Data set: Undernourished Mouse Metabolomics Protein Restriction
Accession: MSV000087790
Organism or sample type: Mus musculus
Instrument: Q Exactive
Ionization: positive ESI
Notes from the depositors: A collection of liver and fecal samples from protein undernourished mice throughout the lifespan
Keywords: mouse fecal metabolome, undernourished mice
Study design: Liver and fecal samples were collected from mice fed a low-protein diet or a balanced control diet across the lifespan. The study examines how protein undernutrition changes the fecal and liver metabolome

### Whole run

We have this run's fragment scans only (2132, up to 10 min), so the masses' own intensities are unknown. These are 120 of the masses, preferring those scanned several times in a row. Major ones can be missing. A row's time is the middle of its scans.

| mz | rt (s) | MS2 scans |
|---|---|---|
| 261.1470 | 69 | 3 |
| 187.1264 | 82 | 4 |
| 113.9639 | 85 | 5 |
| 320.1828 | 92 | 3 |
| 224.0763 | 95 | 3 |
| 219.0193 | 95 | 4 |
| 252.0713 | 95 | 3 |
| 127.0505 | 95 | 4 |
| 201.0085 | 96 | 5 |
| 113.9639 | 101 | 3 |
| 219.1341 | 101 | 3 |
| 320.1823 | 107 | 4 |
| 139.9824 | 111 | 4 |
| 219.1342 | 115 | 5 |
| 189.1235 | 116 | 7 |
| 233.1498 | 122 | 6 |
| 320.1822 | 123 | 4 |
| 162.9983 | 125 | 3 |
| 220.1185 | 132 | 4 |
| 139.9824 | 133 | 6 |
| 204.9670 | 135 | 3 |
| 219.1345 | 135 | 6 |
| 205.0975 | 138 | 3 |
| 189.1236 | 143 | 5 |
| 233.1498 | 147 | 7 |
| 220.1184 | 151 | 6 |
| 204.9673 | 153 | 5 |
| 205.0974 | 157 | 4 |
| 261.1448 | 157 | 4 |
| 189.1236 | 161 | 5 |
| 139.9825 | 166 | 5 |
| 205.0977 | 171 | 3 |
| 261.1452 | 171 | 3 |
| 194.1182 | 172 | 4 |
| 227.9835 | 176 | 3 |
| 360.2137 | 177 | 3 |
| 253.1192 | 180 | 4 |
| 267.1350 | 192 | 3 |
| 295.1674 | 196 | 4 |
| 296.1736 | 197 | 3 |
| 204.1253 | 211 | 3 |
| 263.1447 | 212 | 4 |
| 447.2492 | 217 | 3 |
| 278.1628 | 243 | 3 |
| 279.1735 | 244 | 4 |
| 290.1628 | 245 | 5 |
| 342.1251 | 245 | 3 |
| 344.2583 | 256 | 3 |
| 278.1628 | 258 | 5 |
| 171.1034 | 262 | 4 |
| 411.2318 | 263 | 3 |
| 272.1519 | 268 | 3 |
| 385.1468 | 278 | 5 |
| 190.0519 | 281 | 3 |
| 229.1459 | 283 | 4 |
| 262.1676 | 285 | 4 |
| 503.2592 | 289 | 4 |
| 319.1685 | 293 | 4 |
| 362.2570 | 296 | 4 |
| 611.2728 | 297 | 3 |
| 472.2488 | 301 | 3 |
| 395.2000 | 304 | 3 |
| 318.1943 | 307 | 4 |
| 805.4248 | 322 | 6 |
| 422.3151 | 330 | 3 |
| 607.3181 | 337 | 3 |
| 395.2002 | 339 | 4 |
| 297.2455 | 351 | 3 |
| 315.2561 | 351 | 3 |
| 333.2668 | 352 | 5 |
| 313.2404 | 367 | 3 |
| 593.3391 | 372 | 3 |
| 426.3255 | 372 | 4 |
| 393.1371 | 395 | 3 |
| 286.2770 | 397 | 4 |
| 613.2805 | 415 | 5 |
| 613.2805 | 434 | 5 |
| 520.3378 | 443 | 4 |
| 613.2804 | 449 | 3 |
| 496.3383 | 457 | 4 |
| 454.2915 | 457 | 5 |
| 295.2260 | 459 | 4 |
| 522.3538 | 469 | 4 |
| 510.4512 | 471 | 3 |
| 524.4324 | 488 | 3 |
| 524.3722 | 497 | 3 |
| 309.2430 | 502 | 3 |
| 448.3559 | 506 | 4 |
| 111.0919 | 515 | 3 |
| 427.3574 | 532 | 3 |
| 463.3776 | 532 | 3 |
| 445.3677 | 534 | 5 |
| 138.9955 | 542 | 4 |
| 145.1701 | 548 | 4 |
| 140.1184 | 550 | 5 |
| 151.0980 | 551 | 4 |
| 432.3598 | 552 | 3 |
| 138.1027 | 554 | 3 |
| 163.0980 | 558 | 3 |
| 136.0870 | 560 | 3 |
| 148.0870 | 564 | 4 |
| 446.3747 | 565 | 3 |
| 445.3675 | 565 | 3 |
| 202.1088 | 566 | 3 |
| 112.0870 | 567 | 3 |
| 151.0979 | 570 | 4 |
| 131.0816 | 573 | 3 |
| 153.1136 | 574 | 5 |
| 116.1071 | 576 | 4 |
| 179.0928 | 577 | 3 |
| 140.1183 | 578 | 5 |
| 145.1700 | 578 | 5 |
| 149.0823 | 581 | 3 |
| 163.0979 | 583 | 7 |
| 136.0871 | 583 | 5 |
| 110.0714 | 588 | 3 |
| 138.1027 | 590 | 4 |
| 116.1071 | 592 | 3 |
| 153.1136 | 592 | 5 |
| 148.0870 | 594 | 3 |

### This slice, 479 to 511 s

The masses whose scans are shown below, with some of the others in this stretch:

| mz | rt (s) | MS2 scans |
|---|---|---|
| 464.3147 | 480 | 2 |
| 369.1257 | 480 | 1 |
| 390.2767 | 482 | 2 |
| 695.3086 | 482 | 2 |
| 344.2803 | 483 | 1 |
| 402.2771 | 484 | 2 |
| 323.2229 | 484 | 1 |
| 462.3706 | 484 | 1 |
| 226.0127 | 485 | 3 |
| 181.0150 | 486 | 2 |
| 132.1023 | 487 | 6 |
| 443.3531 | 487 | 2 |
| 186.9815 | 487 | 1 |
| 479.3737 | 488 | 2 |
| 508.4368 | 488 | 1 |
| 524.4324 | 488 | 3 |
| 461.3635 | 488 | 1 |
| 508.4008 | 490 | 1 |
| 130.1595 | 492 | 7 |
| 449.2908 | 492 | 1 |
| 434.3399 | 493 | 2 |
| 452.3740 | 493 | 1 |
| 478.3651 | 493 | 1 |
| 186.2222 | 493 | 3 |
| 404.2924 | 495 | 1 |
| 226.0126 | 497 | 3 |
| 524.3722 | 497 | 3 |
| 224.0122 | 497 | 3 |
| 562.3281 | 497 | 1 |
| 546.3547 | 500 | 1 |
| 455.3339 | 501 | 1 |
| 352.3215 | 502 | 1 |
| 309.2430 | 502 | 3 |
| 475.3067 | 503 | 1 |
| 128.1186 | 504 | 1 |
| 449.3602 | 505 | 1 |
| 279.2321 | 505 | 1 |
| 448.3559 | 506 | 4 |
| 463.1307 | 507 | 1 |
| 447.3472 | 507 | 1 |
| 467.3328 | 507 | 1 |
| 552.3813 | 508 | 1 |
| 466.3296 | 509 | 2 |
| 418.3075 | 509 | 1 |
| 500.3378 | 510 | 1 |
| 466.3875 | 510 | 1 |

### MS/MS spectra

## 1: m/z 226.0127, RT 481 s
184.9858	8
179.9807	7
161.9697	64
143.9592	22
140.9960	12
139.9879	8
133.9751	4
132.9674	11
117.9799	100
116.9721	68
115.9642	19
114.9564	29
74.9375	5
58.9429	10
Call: Reads as inorganic or metal-containing ion.

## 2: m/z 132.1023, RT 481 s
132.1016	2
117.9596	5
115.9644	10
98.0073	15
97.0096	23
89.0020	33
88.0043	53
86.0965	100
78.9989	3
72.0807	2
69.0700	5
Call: Ion formula C6H14NO2+; adduct and structure open. A better scan would help confirm this. Much of the strong signal is not assigned to this ion.

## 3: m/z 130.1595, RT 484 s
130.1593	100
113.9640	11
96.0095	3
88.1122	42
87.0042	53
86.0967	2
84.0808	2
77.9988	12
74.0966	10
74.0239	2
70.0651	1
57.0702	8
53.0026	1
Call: Ion formula C8H20N+; adduct and structure open. A better scan would help confirm this.

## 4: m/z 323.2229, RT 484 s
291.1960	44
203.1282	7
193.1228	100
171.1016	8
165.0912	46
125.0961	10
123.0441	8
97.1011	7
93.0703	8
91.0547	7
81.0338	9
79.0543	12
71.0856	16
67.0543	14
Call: Ion C19H31O4+, likely [M+H]+ of C19H30O4; structure open. A better scan would help confirm this.
Peak formulas, by exact mass:
- 291.1960 C18H27O3+ (CH4O lost)
- 203.1282 C10H19O4+ (C9H12 lost)
- 193.1228 C12H17O2+ (C7H14O2 lost)
- 171.1016 C9H15O3+ (C10H16O lost)
- 165.0912 C10H13O2+ (C9H18O2 lost)
- 125.0961 C8H13O+ (C11H18O3 lost)
- 123.0441 C7H7O2+
- 97.1011 C7H13+
- 93.0703 C7H9+
- 91.0547 C7H7+
- 81.0338 C5H5O+
- 79.0543 C6H7+
- 71.0856 C5H11+
- 67.0543 C5H7+

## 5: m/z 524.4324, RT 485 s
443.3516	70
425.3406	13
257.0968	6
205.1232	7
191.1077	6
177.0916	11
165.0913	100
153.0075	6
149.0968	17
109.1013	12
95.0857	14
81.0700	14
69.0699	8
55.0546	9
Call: Ion C31H58NO5+, likely [M+NH4]+ of C31H54O5; structure open. Likely class: Prenol lipids.
Peak formulas, by exact mass:
- 443.3516 C29H47O3+
- 425.3406 C29H45O2+
- 205.1232 C13H17O2+
- 191.1077 C12H15O2+
- 177.0916 C11H13O2+
- 165.0913 C10H13O2+
- 149.0968 C10H13O+
- 109.1013 C8H13+
- 95.0857 C7H11+
- 81.0700 C6H9+
- 69.0699 C5H9+
- 55.0546 C4H7+

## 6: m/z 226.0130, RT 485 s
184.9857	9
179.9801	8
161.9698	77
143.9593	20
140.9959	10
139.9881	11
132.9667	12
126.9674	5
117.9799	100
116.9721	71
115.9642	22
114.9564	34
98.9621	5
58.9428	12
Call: Reads as inorganic or metal-containing ion.

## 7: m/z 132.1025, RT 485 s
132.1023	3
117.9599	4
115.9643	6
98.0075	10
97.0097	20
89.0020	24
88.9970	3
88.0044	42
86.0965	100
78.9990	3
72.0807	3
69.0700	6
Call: Ion C6H14NO2+, likely [M+H]+ of C6H13NO2; structure open. A better scan would help confirm this.
Ranked candidates for C6H13NO2 [M+H]+:
- Leucine, CC(C)CC(N)C(=O)O: 0.10
- Isoleucine, CCC(C)C(N)C(=O)O: 0.05
- Norleucine, CCCCC(N)C(=O)O: 0.03
- none of these: 0.82
Peak formulas, by exact mass:
- 132.1023 C6H14NO2+ precursor
- 86.0965 C5H12N+ (CH2O2 lost)
- 69.0700 C5H9+ (CH5NO2 lost)

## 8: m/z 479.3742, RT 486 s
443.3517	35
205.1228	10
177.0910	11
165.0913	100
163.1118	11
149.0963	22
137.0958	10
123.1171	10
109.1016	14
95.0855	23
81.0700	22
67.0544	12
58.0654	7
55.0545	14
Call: [M+H]+ of C29H50O5; a weak lead is Cc1c(C)c2c(c(C)c1O)CCC(C)(CCCC(C)CCCC(C)(O)CCC(O)C(C)(C)O)O2 or something close to it.
Ranked candidates for C29H50O5 [M+H]+:
- Cc1c(C)c2c(c(C)c1O)CCC(C)(CCCC(C)CCCC(C)(O)CCC(O)C(C)(C)O)O2: 0.11
- CCC(O)C(O)CCC(C)(O)CCCC(C)CCCC1(C)CCc2c(C)c(O)c(C)c(C)c2O1: 0.06
- Cc1c(C)c2c(c(C)c1O)CCC(C)(CCCC(CO)CCCC(CO)CCCC(C)CO)O2: 0.04
- none of these: 0.79
Peak formulas, by exact mass:
- 443.3517 C29H47O3+ (2 H2O lost)
- 205.1228 C13H17O2+
- 177.0910 C11H13O2+
- 165.0913 C10H13O2+
- 163.1118 C11H15O+
- 149.0963 C10H13O+
- 137.0958 C9H13O+
- 123.1171 C9H15+
- 109.1016 C8H13+
- 95.0855 C7H11+
- 81.0700 C6H9+
- 67.0544 C5H7+
- 55.0545 C4H7+

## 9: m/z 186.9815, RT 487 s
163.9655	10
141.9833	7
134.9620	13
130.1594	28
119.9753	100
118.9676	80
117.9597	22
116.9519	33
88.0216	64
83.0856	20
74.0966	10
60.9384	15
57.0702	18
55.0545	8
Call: Reads as inorganic or metal-containing ion.

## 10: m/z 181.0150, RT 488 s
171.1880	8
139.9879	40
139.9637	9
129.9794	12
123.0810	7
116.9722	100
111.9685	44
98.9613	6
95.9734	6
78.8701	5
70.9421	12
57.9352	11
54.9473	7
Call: Reads as inorganic or metal-containing ion.

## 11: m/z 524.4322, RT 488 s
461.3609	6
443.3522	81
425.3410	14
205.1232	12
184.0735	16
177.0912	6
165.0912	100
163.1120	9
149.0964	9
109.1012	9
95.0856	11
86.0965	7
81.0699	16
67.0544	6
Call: Ion C31H58NO5+, likely [M+NH4]+ of C31H54O5; structure open.
Peak formulas, by exact mass:
- 461.3609 C29H49O4+
- 443.3522 C29H47O3+
- 425.3410 C29H45O2+
- 205.1232 C13H17O2+
- 177.0912 C11H13O2+
- 165.0912 C10H13O2+
- 163.1120 C11H15O+
- 149.0964 C10H13O+
- 109.1012 C8H13+
- 95.0856 C7H11+
- 81.0699 C6H9+
- 67.0544 C5H7+

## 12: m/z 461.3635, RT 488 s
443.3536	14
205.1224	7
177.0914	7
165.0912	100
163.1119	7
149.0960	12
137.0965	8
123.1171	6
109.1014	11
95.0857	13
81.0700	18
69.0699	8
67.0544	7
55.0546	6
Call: Elutes with scan 8, and together they fit one molecule, C29H50O5, as [M+H]+ there and [M+H-H2O]+ here. Going by this scan only: [M+H]+ of C29H48O4; a weak lead is 13'-carboxy-alpha-tocopherol, Cc1c(C)c2c(c(C)c1O)CCC(C)(CCCC(C)CCCC(C)CCCC(C)C(=O)O)O2 or something close to it.
Ranked candidates for C29H48O4 [M+H]+:
- 13'-carboxy-alpha-tocopherol, Cc1c(C)c2c(c(C)c1O)CCC(C)(CCCC(C)CCCC(C)CCCC(C)C(=O)O)O2: 0.33
- none of these: 0.67
Peak formulas, by exact mass:
- 443.3536 C29H47O3+ (H2O lost)
- 205.1224 C13H17O2+
- 177.0914 C11H13O2+
- 165.0912 C10H13O2+
- 163.1119 C11H15O+
- 149.0960 C10H13O+
- 137.0965 C9H13O+
- 123.1171 C9H15+
- 109.1014 C8H13+
- 95.0857 C7H11+
- 81.0700 C6H9+
- 69.0699 C5H9+
- 67.0544 C5H7+
- 55.0546 C4H7+

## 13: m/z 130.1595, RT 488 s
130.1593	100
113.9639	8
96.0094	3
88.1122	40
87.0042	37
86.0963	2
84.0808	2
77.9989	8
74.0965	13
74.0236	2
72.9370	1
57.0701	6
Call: Ion formula C8H20N+; adduct and structure open. A better scan would help confirm this.
Peak formulas, by exact mass:
- 130.1593 C8H20N+ precursor
- 88.1122 C5H14N+ (C3H6 lost)
- 86.0963 C5H12N+ (C3H8 lost)
- 74.0965 C4H12N+ (C4H8 lost)
- 57.0701 C4H9+ (C4H11N lost)

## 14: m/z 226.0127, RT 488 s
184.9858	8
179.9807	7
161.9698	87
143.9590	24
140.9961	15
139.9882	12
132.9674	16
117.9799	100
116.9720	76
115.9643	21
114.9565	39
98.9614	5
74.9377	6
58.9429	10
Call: Reads as inorganic or metal-containing ion.

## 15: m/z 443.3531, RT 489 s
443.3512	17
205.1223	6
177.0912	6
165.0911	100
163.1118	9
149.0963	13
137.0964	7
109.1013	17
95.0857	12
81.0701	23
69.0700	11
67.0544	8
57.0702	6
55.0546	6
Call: Comes out with scan 8, and the two masses fit one molecule, C29H50O5, as [M+H]+ there and [M+H-2H2O]+ here. So this ion is probably C29H47O3+.
Peak formulas, by exact mass:
- 443.3512 C29H47O3+ precursor
- 205.1223 C13H17O2+
- 177.0912 C11H13O2+
- 165.0911 C10H13O2+
- 163.1118 C11H15O+
- 149.0963 C10H13O+
- 137.0964 C9H13O+
- 109.1013 C8H13+
- 95.0857 C7H11+
- 81.0701 C6H9+
- 69.0700 C5H9+
- 67.0544 C5H7+
- 57.0702 C4H9+
- 55.0546 C4H7+

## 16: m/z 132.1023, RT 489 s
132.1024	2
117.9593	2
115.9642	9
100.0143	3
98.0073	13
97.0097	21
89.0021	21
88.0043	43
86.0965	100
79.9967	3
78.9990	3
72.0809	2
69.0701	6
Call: Ion C6H14NO2+, likely [M+H]+ of C6H13NO2; structure open. A better scan would help confirm this.
Ranked candidates for C6H13NO2 [M+H]+:
- Leucine, CC(C)CC(N)C(=O)O: 0.11
- Isoleucine, CCC(C)C(N)C(=O)O: 0.05
- Norleucine, CCCCC(N)C(=O)O: 0.03
- none of these: 0.81
Peak formulas, by exact mass:
- 132.1024 C6H14NO2+ precursor
- 86.0965 C5H12N+ (CH2O2 lost)
- 69.0701 C5H9+ (CH5NO2 lost)

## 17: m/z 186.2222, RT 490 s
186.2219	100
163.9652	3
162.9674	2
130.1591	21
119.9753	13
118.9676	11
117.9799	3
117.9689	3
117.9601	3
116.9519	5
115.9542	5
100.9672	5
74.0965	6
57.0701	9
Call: Ion formula C12H28N+; adduct and structure open. A better scan would help confirm this.

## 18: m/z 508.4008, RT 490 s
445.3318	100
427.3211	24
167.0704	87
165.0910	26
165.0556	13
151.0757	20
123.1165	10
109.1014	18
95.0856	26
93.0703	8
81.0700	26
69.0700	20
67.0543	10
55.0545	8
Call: Ion C30H54NO5+, likely [M+NH4]+ of C30H50O5; structure open. A better scan would help confirm this.
Peak formulas, by exact mass:
- 445.3318 C28H45O4+
- 427.3211 C28H43O3+
- 167.0704 C9H11O3+
- 165.0910 C10H13O2+
- 165.0556 C9H9O3+
- 151.0757 C9H11O2+
- 123.1165 C9H15+
- 109.1014 C8H13+
- 95.0856 C7H11+
- 93.0703 C7H9+
- 81.0700 C6H9+
- 69.0700 C5H9+
- 67.0543 C5H7+
- 55.0545 C4H7+

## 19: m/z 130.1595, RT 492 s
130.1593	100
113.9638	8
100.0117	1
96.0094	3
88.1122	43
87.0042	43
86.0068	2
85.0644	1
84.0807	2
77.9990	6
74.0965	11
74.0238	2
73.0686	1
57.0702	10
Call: Ion formula C8H20N+; adduct and structure open. A better scan would help confirm this.
Peak formulas, by exact mass:
- 130.1593 C8H20N+ precursor
- 88.1122 C5H14N+ (C3H6 lost)
- 74.0965 C4H12N+ (C4H8 lost)
- 57.0702 C4H9+ (C4H11N lost)

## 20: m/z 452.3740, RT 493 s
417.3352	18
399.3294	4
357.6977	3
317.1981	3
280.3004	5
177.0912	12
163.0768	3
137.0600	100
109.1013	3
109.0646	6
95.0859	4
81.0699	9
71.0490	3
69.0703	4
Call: Best ion formula, uncertain: C27H50NO4+.
Peak formulas, by exact mass:
- 417.3352 C27H45O3+ (H2O + NH3 lost)
- 280.3004 C19H38N+ (C8H12O4 lost)
- 177.0912 C11H13O2+
- 137.0600 C8H9O2+
- 109.0646 C7H9O+
- 95.0859 C7H11+
- 81.0699 C6H9+

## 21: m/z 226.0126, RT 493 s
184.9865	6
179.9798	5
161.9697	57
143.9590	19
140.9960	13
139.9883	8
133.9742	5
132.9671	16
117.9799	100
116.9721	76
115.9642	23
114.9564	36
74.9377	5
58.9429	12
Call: Reads as inorganic or metal-containing ion.

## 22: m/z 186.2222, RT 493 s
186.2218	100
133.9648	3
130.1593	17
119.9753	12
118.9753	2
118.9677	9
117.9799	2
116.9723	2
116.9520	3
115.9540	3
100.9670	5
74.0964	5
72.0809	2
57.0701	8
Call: Ion formula C12H28N+; adduct and structure open. A better scan would help confirm this.

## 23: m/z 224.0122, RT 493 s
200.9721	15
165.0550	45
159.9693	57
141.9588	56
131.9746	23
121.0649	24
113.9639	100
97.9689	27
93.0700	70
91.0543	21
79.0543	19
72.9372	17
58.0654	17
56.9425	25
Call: Reads as inorganic or metal-containing ion. A better scan would help confirm this.

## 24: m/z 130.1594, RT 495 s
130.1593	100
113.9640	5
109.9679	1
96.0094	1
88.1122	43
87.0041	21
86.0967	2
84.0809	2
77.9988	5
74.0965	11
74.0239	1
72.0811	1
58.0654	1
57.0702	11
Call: Ion formula C8H20N+; adduct and structure open. A better scan would help confirm this.
Peak formulas, by exact mass:
- 130.1593 C8H20N+ precursor
- 88.1122 C5H14N+ (C3H6 lost)
- 86.0967 C5H12N+ (C3H8 lost)
- 74.0965 C4H12N+ (C4H8 lost)
- 57.0702 C4H9+ (C4H11N lost)

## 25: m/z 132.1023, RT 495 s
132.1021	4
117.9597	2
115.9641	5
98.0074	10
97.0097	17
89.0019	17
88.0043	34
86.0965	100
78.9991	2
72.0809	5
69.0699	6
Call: Ion C6H14NO2+, likely [M+H]+ of C6H13NO2; structure open. A better scan would help confirm this.
Ranked candidates for C6H13NO2 [M+H]+:
- Leucine, CC(C)CC(N)C(=O)O: 0.11
- Isoleucine, CCC(C)C(N)C(=O)O: 0.05
- Norleucine, CCCCC(N)C(=O)O: 0.03
- none of these: 0.81
Peak formulas, by exact mass:
- 132.1021 C6H14NO2+ precursor
- 86.0965 C5H12N+ (CH2O2 lost)
- 72.0809 C4H10N+ (C2H4O2 lost)
- 69.0699 C5H9+ (CH5NO2 lost)

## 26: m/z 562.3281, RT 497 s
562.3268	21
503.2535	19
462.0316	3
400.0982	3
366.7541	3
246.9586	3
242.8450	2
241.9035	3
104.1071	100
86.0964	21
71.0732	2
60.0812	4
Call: A weak lead: LPC 18:0, C26H54NO7P, [M+K]+. Another ion of the same compound would help confirm this.
Peak formulas, by exact mass:
- 562.3268 C26H54KNO7P+ precursor
- 503.2535 C23H45KO7P+ (C3H9N lost)
- 104.1071 C5H14NO+
- 86.0964 C5H12N+
- 60.0812 C3H10N+

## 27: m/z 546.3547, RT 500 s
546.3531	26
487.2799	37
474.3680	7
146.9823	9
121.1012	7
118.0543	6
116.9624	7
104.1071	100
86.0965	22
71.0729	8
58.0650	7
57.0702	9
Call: Comes out with scan 26, and together they fit one molecule, C26H54NO7P, as [M+K]+ there and [M+Na]+ here. So this ion is probably C26H54NNaO7P+.
Peak formulas, by exact mass:
- 546.3531 C26H54NNaO7P+ precursor
- 487.2799 C23H45NaO7P+ (C3H9N lost)
- 146.9823 C2H5NaO4P+
- 121.1012 C9H13+
- 104.1071 C5H14NO+
- 86.0965 C5H12N+
- 58.0650 C3H8N+
- 57.0702 C4H9+

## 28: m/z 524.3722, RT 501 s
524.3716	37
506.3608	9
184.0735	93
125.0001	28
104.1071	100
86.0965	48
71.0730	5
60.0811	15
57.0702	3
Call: Comes out with scan 26, and the two masses fit one molecule, C26H54NO7P, as [M+K]+ there and [M+H]+ here. So this ion is probably C26H55NO7P+.
Peak formulas, by exact mass:
- 524.3716 C26H55NO7P+ precursor
- 506.3608 C26H53NO6P+ (H2O lost)
- 184.0735 C5H15NO4P+
- 125.0001 C2H6O4P+
- 104.1071 C5H14NO+
- 86.0965 C5H12N+
- 60.0811 C3H10N+

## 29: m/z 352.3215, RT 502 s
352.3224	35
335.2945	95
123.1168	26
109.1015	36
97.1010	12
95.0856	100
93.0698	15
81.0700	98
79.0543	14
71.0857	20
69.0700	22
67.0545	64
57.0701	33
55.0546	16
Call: Ion C22H42NO2+, likely [M+NH4]+ of C22H38O2; structure open.
Peak formulas, by exact mass:
- 352.3224 C22H42NO2+ precursor
- 335.2945 C22H39O2+ (NH3 lost)
- 123.1168 C9H15+
- 109.1015 C8H13+
- 97.1010 C7H13+
- 95.0856 C7H11+
- 93.0698 C7H9+
- 81.0700 C6H9+
- 79.0543 C6H7+
- 71.0857 C5H11+
- 69.0700 C5H9+
- 67.0545 C5H7+
- 57.0701 C4H9+
- 55.0546 C4H7+

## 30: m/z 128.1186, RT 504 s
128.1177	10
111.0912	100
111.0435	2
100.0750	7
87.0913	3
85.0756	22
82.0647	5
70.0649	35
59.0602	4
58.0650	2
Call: Ion C6H14N3+, likely [M+H]+ of C6H13N3; structure open. A better scan would help confirm this.
Ranked candidates for C6H13N3 [M+H]+:
- 2-(2-methyl-4,5-dihydroimidazol-1-yl)ethanamine, CC1=NCCN1CCN: 0.19
- (2-methyl-1,4,5,6-tetrahydropyrimidin-6-yl)methanamine, CC1=NCCC(CN)N1: 0.05
- 2,6-dimethyl-1,4,5,6-tetrahydropyrimidin-4-amine, CC1=NC(N)CC(C)N1: 0.03
- none of these: 0.73
Peak formulas, by exact mass:
- 128.1177 C6H14N3+ precursor
- 111.0912 C6H11N2+ (NH3 lost)
- 85.0756 C4H9N2+ (C2H5N lost)
- 82.0647 C5H8N+ (CH6N2 lost)
- 70.0649 C4H8N+ (C2H6N2 lost)

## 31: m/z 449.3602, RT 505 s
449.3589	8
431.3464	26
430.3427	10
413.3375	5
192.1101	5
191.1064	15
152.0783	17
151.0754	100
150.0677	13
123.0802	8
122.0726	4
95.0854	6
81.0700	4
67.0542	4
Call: Ion C28H49O4+, likely [M+H]+ of C28H48O4; structure open. A better scan would help confirm this.
Peak formulas, by exact mass:
- 449.3589 C28H49O4+ precursor
- 413.3375 C28H45O2+ (2 H2O lost)
- 191.1064 C12H15O2+
- 151.0754 C9H11O2+
- 123.0802 C8H11O+
- 95.0854 C7H11+
- 81.0700 C6H9+
- 67.0542 C5H7+

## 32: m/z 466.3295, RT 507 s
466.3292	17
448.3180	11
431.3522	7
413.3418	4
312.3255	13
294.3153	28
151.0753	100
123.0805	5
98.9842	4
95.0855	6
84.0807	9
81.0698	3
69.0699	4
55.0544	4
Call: A weak lead: LPE O-18:1, C23H48NO6P, [M+H]+.
Peak formulas, by exact mass:
- 466.3292 C23H49NO6P+ precursor
- 448.3180 C23H47NO5P+ (H2O lost)
- 312.3255 C20H42NO+ (C3H7O5P lost)
- 294.3153 C20H40N+ (C3H9O6P lost)
- 151.0753 C9H11O2+
- 123.0805 C8H11O+
- 95.0855 C7H11+
- 84.0807 C5H10N+
- 55.0544 C4H7+

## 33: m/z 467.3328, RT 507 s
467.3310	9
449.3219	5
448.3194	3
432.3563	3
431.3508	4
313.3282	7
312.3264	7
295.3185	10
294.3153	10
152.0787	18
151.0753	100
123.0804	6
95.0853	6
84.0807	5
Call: Ion formula C23H49NO6P+; adduct and structure open. Likely class: Glycerophospholipids. The selected precursor is its M+1 isotope peak.

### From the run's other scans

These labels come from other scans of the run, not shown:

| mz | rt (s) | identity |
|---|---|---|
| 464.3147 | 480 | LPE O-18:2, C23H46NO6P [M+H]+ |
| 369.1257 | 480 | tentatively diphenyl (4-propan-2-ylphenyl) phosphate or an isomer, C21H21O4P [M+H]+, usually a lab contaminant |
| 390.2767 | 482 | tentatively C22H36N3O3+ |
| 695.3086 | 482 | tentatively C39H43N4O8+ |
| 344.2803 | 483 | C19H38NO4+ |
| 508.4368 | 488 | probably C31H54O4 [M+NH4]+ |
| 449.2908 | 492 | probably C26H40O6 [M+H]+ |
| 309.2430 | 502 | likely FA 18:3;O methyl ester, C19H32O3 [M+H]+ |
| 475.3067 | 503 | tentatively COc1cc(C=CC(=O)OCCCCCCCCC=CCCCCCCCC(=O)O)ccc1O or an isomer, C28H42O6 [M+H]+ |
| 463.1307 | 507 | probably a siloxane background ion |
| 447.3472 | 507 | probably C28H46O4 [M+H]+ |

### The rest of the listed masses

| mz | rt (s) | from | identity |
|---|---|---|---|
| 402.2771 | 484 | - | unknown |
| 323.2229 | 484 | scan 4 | probably C19H30O4 [M+H]+ |
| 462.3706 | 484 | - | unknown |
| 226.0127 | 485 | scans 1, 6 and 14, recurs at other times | probably an inorganic or metal-containing ion (perhaps background, or a peak's tail) |
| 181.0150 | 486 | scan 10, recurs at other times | probably an inorganic or metal-containing ion (perhaps background, or a peak's tail) |
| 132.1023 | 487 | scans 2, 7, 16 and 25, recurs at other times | probably C6H13NO2 [M+H]+ (perhaps background, or a peak's tail) |
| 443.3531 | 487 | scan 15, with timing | probably [M+H-H2O]+ of the molecule that gives 461.3635 (tentatively 13'-carboxy-alpha-tocopherol or an isomer) |
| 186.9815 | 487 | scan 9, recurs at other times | probably an inorganic or metal-containing ion (perhaps background, or a peak's tail) |
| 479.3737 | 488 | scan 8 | tentatively Cc1c(C)c2c(c(C)c1O)CCC(C)(CCCC(C)CCCC(C)(O)CCC(O)C(C)(C)O)O2 or an isomer, C29H50O5 [M+H]+ |
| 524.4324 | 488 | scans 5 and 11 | probably C31H54O5 [M+NH4]+ |
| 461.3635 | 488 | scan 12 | tentatively 13'-carboxy-alpha-tocopherol or an isomer, C29H48O4 [M+H]+ |
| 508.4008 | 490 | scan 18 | probably C30H50O5 [M+NH4]+ |
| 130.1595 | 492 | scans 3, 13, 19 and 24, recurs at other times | probably C8H20N+ (perhaps background, or a peak's tail) |
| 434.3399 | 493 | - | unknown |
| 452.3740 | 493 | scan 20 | tentatively C27H50NO4+ |
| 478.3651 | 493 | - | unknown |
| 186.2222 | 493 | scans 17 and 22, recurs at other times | probably C12H28N+ (perhaps background, or a peak's tail) |
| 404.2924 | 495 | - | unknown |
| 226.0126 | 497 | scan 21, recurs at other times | probably an inorganic or metal-containing ion (perhaps background, or a peak's tail) |
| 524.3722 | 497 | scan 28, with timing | probably [M+H]+ of the molecule that gives 562.3281 (tentatively LPC 18:0) |
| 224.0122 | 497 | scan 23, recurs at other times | probably an inorganic or metal-containing ion (perhaps background, or a peak's tail) |
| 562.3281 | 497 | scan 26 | tentatively LPC 18:0, C26H54NO7P [M+K]+ |
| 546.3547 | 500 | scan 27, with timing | probably [M+Na]+ of the molecule that gives 562.3281 (tentatively LPC 18:0) |
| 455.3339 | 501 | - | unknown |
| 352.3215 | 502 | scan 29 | probably C22H38O2 [M+NH4]+ |
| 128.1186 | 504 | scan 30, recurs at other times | probably C6H13N3 [M+H]+ (perhaps background, or a peak's tail) |
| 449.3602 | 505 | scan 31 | probably C28H48O4 [M+H]+ |
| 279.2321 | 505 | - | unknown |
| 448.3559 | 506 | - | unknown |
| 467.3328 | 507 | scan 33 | perhaps an isotope peak of C23H49NO6P+ |
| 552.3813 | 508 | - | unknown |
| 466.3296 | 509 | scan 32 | tentatively LPE O-18:1, C23H48NO6P [M+H]+ |
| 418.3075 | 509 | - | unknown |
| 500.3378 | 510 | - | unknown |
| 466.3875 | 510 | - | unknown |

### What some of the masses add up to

- At 488 s, 2 masses probably come from one molecule, tentatively 13'-carboxy-alpha-tocopherol or an isomer (C29H48O4): 461.3635 [M+H]+ and 443.3531 [M+H-H2O]+.
- At 497 s, 3 masses probably come from one molecule, tentatively LPC 18:0 (C26H54NO7P): 562.3281 [M+K]+, 524.3722 [M+H]+ and 546.3547 [M+Na]+.